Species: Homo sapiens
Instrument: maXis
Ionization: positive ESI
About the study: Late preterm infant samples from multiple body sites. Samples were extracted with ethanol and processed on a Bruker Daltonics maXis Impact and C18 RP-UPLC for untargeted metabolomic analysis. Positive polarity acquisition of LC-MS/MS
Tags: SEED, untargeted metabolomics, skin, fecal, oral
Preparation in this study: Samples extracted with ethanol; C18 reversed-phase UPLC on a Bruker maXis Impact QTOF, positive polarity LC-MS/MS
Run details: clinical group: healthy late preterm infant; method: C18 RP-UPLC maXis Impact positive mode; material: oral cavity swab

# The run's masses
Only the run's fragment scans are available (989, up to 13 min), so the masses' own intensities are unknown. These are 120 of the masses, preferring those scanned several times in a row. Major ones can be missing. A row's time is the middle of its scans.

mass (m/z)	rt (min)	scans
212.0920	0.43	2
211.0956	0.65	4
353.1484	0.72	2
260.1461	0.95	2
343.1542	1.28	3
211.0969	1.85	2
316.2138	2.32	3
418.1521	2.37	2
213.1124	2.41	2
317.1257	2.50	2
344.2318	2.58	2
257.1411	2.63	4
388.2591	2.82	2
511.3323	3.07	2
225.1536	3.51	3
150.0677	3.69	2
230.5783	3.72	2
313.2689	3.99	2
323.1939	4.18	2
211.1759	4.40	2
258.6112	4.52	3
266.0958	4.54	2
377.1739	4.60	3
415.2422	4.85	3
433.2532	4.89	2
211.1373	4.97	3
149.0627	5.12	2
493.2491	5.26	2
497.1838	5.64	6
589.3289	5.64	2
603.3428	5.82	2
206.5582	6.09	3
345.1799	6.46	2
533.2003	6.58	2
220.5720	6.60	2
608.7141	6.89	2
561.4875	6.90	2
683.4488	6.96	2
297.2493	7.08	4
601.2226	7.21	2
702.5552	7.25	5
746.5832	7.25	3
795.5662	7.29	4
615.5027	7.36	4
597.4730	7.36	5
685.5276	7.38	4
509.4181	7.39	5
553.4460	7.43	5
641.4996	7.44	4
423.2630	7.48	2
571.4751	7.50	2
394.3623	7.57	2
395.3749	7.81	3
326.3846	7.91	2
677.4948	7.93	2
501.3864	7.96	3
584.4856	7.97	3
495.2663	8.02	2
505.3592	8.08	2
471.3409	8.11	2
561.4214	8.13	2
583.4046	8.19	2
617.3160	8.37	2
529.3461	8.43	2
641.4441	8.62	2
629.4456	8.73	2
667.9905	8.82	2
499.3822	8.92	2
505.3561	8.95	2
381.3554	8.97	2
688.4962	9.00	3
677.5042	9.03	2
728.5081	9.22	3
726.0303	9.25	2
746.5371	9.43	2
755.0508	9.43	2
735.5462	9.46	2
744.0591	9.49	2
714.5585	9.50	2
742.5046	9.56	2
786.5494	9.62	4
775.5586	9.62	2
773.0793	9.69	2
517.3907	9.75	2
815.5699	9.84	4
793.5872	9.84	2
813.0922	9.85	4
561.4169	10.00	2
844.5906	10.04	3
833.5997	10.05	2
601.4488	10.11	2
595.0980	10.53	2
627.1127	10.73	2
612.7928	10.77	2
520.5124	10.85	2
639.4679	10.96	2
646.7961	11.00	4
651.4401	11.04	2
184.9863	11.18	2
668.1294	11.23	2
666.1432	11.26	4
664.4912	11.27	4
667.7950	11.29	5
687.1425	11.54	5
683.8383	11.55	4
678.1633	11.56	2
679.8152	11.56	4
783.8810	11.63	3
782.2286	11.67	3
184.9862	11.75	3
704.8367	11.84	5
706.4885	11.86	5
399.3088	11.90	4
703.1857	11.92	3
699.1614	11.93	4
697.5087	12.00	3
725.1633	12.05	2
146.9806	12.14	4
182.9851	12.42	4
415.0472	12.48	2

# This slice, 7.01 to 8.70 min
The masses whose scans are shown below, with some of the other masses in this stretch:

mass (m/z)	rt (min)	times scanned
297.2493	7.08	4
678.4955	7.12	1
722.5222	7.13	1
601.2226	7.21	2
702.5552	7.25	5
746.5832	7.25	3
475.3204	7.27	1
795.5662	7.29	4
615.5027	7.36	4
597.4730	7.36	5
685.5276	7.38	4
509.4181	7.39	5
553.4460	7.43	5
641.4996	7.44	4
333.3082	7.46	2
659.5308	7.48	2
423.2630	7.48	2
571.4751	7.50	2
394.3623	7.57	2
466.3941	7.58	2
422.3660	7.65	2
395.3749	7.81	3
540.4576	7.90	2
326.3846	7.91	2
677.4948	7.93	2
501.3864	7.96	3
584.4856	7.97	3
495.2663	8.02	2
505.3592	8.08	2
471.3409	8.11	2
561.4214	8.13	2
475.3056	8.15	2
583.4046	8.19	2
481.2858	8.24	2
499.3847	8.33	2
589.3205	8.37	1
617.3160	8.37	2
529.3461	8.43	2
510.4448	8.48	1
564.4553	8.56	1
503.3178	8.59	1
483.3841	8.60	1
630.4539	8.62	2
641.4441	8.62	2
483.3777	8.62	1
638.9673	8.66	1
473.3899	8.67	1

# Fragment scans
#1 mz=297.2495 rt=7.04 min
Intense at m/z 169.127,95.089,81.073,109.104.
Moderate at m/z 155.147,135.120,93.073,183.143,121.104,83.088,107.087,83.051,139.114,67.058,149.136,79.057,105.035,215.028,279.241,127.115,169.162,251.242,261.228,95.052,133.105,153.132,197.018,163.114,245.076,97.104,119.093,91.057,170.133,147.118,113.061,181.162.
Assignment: Fragments with one fitting formula: 83.051 C5H7O+.

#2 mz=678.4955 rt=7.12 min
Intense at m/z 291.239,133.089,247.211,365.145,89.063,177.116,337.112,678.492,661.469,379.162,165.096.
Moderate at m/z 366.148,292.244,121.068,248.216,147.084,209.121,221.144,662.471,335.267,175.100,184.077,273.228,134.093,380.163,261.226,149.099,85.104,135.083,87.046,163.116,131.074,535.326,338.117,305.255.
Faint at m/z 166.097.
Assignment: Precursor loses NH3 to 661.469. Fragments with one fitting formula: 87.046 C4H7O2+.

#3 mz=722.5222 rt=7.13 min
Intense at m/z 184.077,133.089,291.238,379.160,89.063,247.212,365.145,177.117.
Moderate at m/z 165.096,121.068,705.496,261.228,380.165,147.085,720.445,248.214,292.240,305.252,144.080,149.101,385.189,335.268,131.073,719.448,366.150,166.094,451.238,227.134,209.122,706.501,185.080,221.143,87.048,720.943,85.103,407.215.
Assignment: Precursor loses NH3 to 705.496. Fragments with one fitting formula: 85.103 C6H13+.

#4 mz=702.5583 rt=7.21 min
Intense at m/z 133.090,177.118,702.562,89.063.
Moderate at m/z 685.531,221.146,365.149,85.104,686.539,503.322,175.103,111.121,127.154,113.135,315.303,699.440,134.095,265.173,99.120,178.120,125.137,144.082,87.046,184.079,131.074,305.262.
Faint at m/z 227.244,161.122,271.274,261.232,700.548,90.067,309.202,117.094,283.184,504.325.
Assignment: Precursor loses NH3 to 685.531. Fragments with one fitting formula: 87.046 C4H7O2+.

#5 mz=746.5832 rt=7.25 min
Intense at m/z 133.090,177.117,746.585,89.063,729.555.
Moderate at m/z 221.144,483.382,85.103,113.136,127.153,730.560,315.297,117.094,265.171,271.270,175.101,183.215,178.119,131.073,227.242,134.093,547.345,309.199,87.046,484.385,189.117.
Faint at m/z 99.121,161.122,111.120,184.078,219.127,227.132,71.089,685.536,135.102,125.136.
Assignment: Precursor loses NH3 to 729.555. Fragments with one fitting formula: 87.046 C4H7O2+, 85.103 C6H13+.

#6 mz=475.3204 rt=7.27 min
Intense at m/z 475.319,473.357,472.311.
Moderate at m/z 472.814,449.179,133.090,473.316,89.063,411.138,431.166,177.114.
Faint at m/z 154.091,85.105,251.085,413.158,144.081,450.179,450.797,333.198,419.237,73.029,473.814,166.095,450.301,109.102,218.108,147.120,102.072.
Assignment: Ion formula probably C27H43N2O5+. The call may need more than this one scan. Much of the strong signal is not assigned to this ion.

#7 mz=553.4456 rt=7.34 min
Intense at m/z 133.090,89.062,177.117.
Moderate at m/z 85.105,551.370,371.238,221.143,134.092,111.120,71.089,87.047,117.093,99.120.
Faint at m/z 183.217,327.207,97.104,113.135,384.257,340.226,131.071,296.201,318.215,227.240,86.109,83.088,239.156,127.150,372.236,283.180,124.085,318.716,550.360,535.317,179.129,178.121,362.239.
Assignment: Ion formula probably C28H61N2O8+. Another ion of the same compound would help confirm this. Estimated probability 0.88.
Peak formulas, by exact mass:
- 117.093: C6H13O2+
- 371.238: C15H35N2O8+

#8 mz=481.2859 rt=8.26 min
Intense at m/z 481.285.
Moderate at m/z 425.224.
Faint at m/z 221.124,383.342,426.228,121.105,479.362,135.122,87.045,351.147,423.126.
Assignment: Ion formula probably C32H37N2O2+. A better scan would help confirm this.

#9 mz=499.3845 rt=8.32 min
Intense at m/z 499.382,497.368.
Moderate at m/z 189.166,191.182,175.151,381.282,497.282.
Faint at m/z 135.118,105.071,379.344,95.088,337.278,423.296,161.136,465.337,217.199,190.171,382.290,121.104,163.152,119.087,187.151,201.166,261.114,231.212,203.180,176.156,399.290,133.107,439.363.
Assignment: Ion formula probably C32H51O4+. A better scan would help confirm this.

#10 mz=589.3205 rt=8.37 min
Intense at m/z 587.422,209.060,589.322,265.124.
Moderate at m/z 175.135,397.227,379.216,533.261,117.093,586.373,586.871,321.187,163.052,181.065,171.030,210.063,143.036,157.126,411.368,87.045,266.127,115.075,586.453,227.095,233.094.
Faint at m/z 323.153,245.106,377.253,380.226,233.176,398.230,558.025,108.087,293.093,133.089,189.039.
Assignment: Precursor loses C4H8 to 533.261. Fragments with one fitting formula: 87.045 C4H7O2+.

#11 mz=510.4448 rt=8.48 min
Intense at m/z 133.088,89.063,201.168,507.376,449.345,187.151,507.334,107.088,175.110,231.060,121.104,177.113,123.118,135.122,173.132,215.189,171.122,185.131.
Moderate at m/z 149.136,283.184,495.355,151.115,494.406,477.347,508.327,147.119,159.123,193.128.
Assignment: Fragments with one fitting formula: 123.118 C9H15+, 107.088 C8H11+.

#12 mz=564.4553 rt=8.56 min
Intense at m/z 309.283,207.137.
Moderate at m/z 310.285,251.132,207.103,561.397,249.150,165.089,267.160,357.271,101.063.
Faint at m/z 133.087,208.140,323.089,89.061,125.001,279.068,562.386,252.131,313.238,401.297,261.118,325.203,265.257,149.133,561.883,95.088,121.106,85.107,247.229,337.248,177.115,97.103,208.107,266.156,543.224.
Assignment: Tentatively CCCCCCCCC=CCCCCCCCC(=O)OCCOCCOCCOCCOCCOCCO or a related isomer (C30H58O8, [M+NH4]+). Estimated probability 0.60.
Peak formulas, by exact mass:
- 207.103: C12H15O3+
- 207.137: C13H19O2+
- 249.150: C15H21O3+
- 267.160: C15H23O4+
- 309.283: C20H37O2+

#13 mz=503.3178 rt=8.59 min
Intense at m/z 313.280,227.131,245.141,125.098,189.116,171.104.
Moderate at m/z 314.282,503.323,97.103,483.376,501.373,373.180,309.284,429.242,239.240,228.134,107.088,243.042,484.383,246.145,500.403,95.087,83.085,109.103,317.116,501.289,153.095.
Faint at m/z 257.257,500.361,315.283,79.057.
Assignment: Fragments with one fitting formula: 109.103 C8H13+, 107.088 C8H11+, 97.103 C7H13+, 95.087 C7H11+, 83.085 C6H11+.

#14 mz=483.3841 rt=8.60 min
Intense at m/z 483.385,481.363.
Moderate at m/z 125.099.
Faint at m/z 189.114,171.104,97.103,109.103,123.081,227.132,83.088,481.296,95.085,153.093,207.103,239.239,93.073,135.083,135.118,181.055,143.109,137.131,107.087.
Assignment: Ion formula probably C30H52NaO3+. A better scan would help confirm this.

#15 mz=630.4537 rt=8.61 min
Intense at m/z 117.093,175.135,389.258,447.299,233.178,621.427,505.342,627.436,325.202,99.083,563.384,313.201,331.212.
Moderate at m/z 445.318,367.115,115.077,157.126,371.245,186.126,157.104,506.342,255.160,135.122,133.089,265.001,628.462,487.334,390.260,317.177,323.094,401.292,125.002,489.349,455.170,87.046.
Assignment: Ion formula probably C32H65NNaO9+. Another ion of the same compound would help confirm this. Estimated probability 0.71.
Peak formulas, by exact mass:
- 87.046: C4H7O2+
- 115.077: C6H11O2+
- 117.093: C6H13O2+
- 175.135: C9H19O3+
- 371.245: C18H36NaO6+
- 389.258: C20H37O7+
- 489.349: C26H49O8+

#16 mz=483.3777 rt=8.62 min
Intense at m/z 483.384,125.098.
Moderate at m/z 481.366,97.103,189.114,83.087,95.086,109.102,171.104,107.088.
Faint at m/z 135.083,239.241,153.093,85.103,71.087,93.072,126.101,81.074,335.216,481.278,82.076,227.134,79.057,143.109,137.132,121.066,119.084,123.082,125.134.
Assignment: Ion formula probably C30H52NaO3+. A better scan would help confirm this. Estimated probability 0.70.
Peak formulas, by exact mass:
- 71.087: C5H11+
- 83.087: C6H11+
- 85.103: C6H13+
- 93.072: C7H9+
- 95.086: C7H11+
- 97.103: C7H13+
- 107.088: C8H11+
- 109.102: C8H13+
- 121.066: C8H9O+
- 123.082: C8H11O+
- 125.098: C8H13O+
- 125.134: C9H17+
- 135.083: C9H11O+
- 153.093: C9H13O2+
- 171.104: C9H15O3+
- 483.384: C30H52NaO3+ precursor

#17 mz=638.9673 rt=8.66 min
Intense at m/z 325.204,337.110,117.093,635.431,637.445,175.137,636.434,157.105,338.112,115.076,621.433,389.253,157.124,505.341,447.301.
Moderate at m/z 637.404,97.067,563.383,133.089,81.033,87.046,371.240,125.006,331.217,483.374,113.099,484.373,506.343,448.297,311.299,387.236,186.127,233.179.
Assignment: Fragments with one fitting formula: 117.093 C6H13O2+, 97.067 C6H9O+, 87.046 C4H7O2+.

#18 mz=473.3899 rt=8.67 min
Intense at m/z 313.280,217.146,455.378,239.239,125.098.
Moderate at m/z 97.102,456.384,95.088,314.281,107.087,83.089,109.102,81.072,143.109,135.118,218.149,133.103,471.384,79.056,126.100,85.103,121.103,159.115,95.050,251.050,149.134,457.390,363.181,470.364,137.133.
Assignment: Ion formula C27H53O6+; adduct and structure open. Estimated probability 1.00.
Peak formulas, by exact mass:
- 79.056: C6H7+
- 81.072: C6H9+
- 85.103: C6H13+
- 95.050: C6H7O+
- 95.088: C7H11+
- 97.102: C7H13+
- 107.087: C8H11+
- 109.102: C8H13+
- 121.103: C9H13+
- 125.098: C8H13O+
- 133.103: C10H13+
- 135.118: C10H15+
- 137.133: C10H17+
- 143.109: C8H15O2+
- 149.134: C11H17+
- 217.146: C11H21O4+
- 239.239: C16H31O+
- 455.378: C27H51O5+ (loss of H2O)

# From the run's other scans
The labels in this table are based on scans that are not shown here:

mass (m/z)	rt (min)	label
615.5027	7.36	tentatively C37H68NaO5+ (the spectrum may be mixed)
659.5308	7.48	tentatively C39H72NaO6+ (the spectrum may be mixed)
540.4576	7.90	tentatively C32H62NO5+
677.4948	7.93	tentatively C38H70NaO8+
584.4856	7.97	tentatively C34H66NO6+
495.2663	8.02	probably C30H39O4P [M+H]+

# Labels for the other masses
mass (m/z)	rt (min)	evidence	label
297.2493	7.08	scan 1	unknown
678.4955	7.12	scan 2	unknown
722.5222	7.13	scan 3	unknown
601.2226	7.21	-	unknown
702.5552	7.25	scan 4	unknown
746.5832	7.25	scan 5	unknown
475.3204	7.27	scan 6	tentatively C27H43N2O5+ (the spectrum may be mixed)
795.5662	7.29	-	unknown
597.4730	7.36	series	probably an ethoxylated polymer, one of a series 44.026 Da apart in neutral mass
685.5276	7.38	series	probably an ethoxylated polymer, one of a series 44.026 Da apart in neutral mass
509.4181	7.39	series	probably an ethoxylated polymer, one of a series 44.026 Da apart in neutral mass
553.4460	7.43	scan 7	tentatively C28H61N2O8+
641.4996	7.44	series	probably an ethoxylated polymer, one of a series 44.026 Da apart in neutral mass
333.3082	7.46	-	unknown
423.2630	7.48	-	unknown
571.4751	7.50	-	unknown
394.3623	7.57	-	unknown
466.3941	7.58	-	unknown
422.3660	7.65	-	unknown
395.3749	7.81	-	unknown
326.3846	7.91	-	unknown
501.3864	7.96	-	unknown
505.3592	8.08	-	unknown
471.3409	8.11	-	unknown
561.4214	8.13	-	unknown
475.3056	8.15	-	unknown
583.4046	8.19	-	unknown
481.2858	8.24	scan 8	tentatively C32H37N2O2+
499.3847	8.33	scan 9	tentatively C32H51O4+
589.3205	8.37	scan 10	unknown
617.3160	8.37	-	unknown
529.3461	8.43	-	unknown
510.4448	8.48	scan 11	unknown
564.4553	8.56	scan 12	tentatively CCCCCCCCC=CCCCCCCCC(=O)OCCOCCOCCOCCOCCOCCO or an isomer, C30H58O8 [M+NH4]+, usually a lab contaminant
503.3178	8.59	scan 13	unknown
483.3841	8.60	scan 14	tentatively C30H52NaO3+
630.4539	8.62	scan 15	tentatively C32H65NNaO9+
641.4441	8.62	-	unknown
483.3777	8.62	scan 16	tentatively C30H52NaO3+
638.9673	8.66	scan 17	unknown
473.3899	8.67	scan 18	C27H53O6+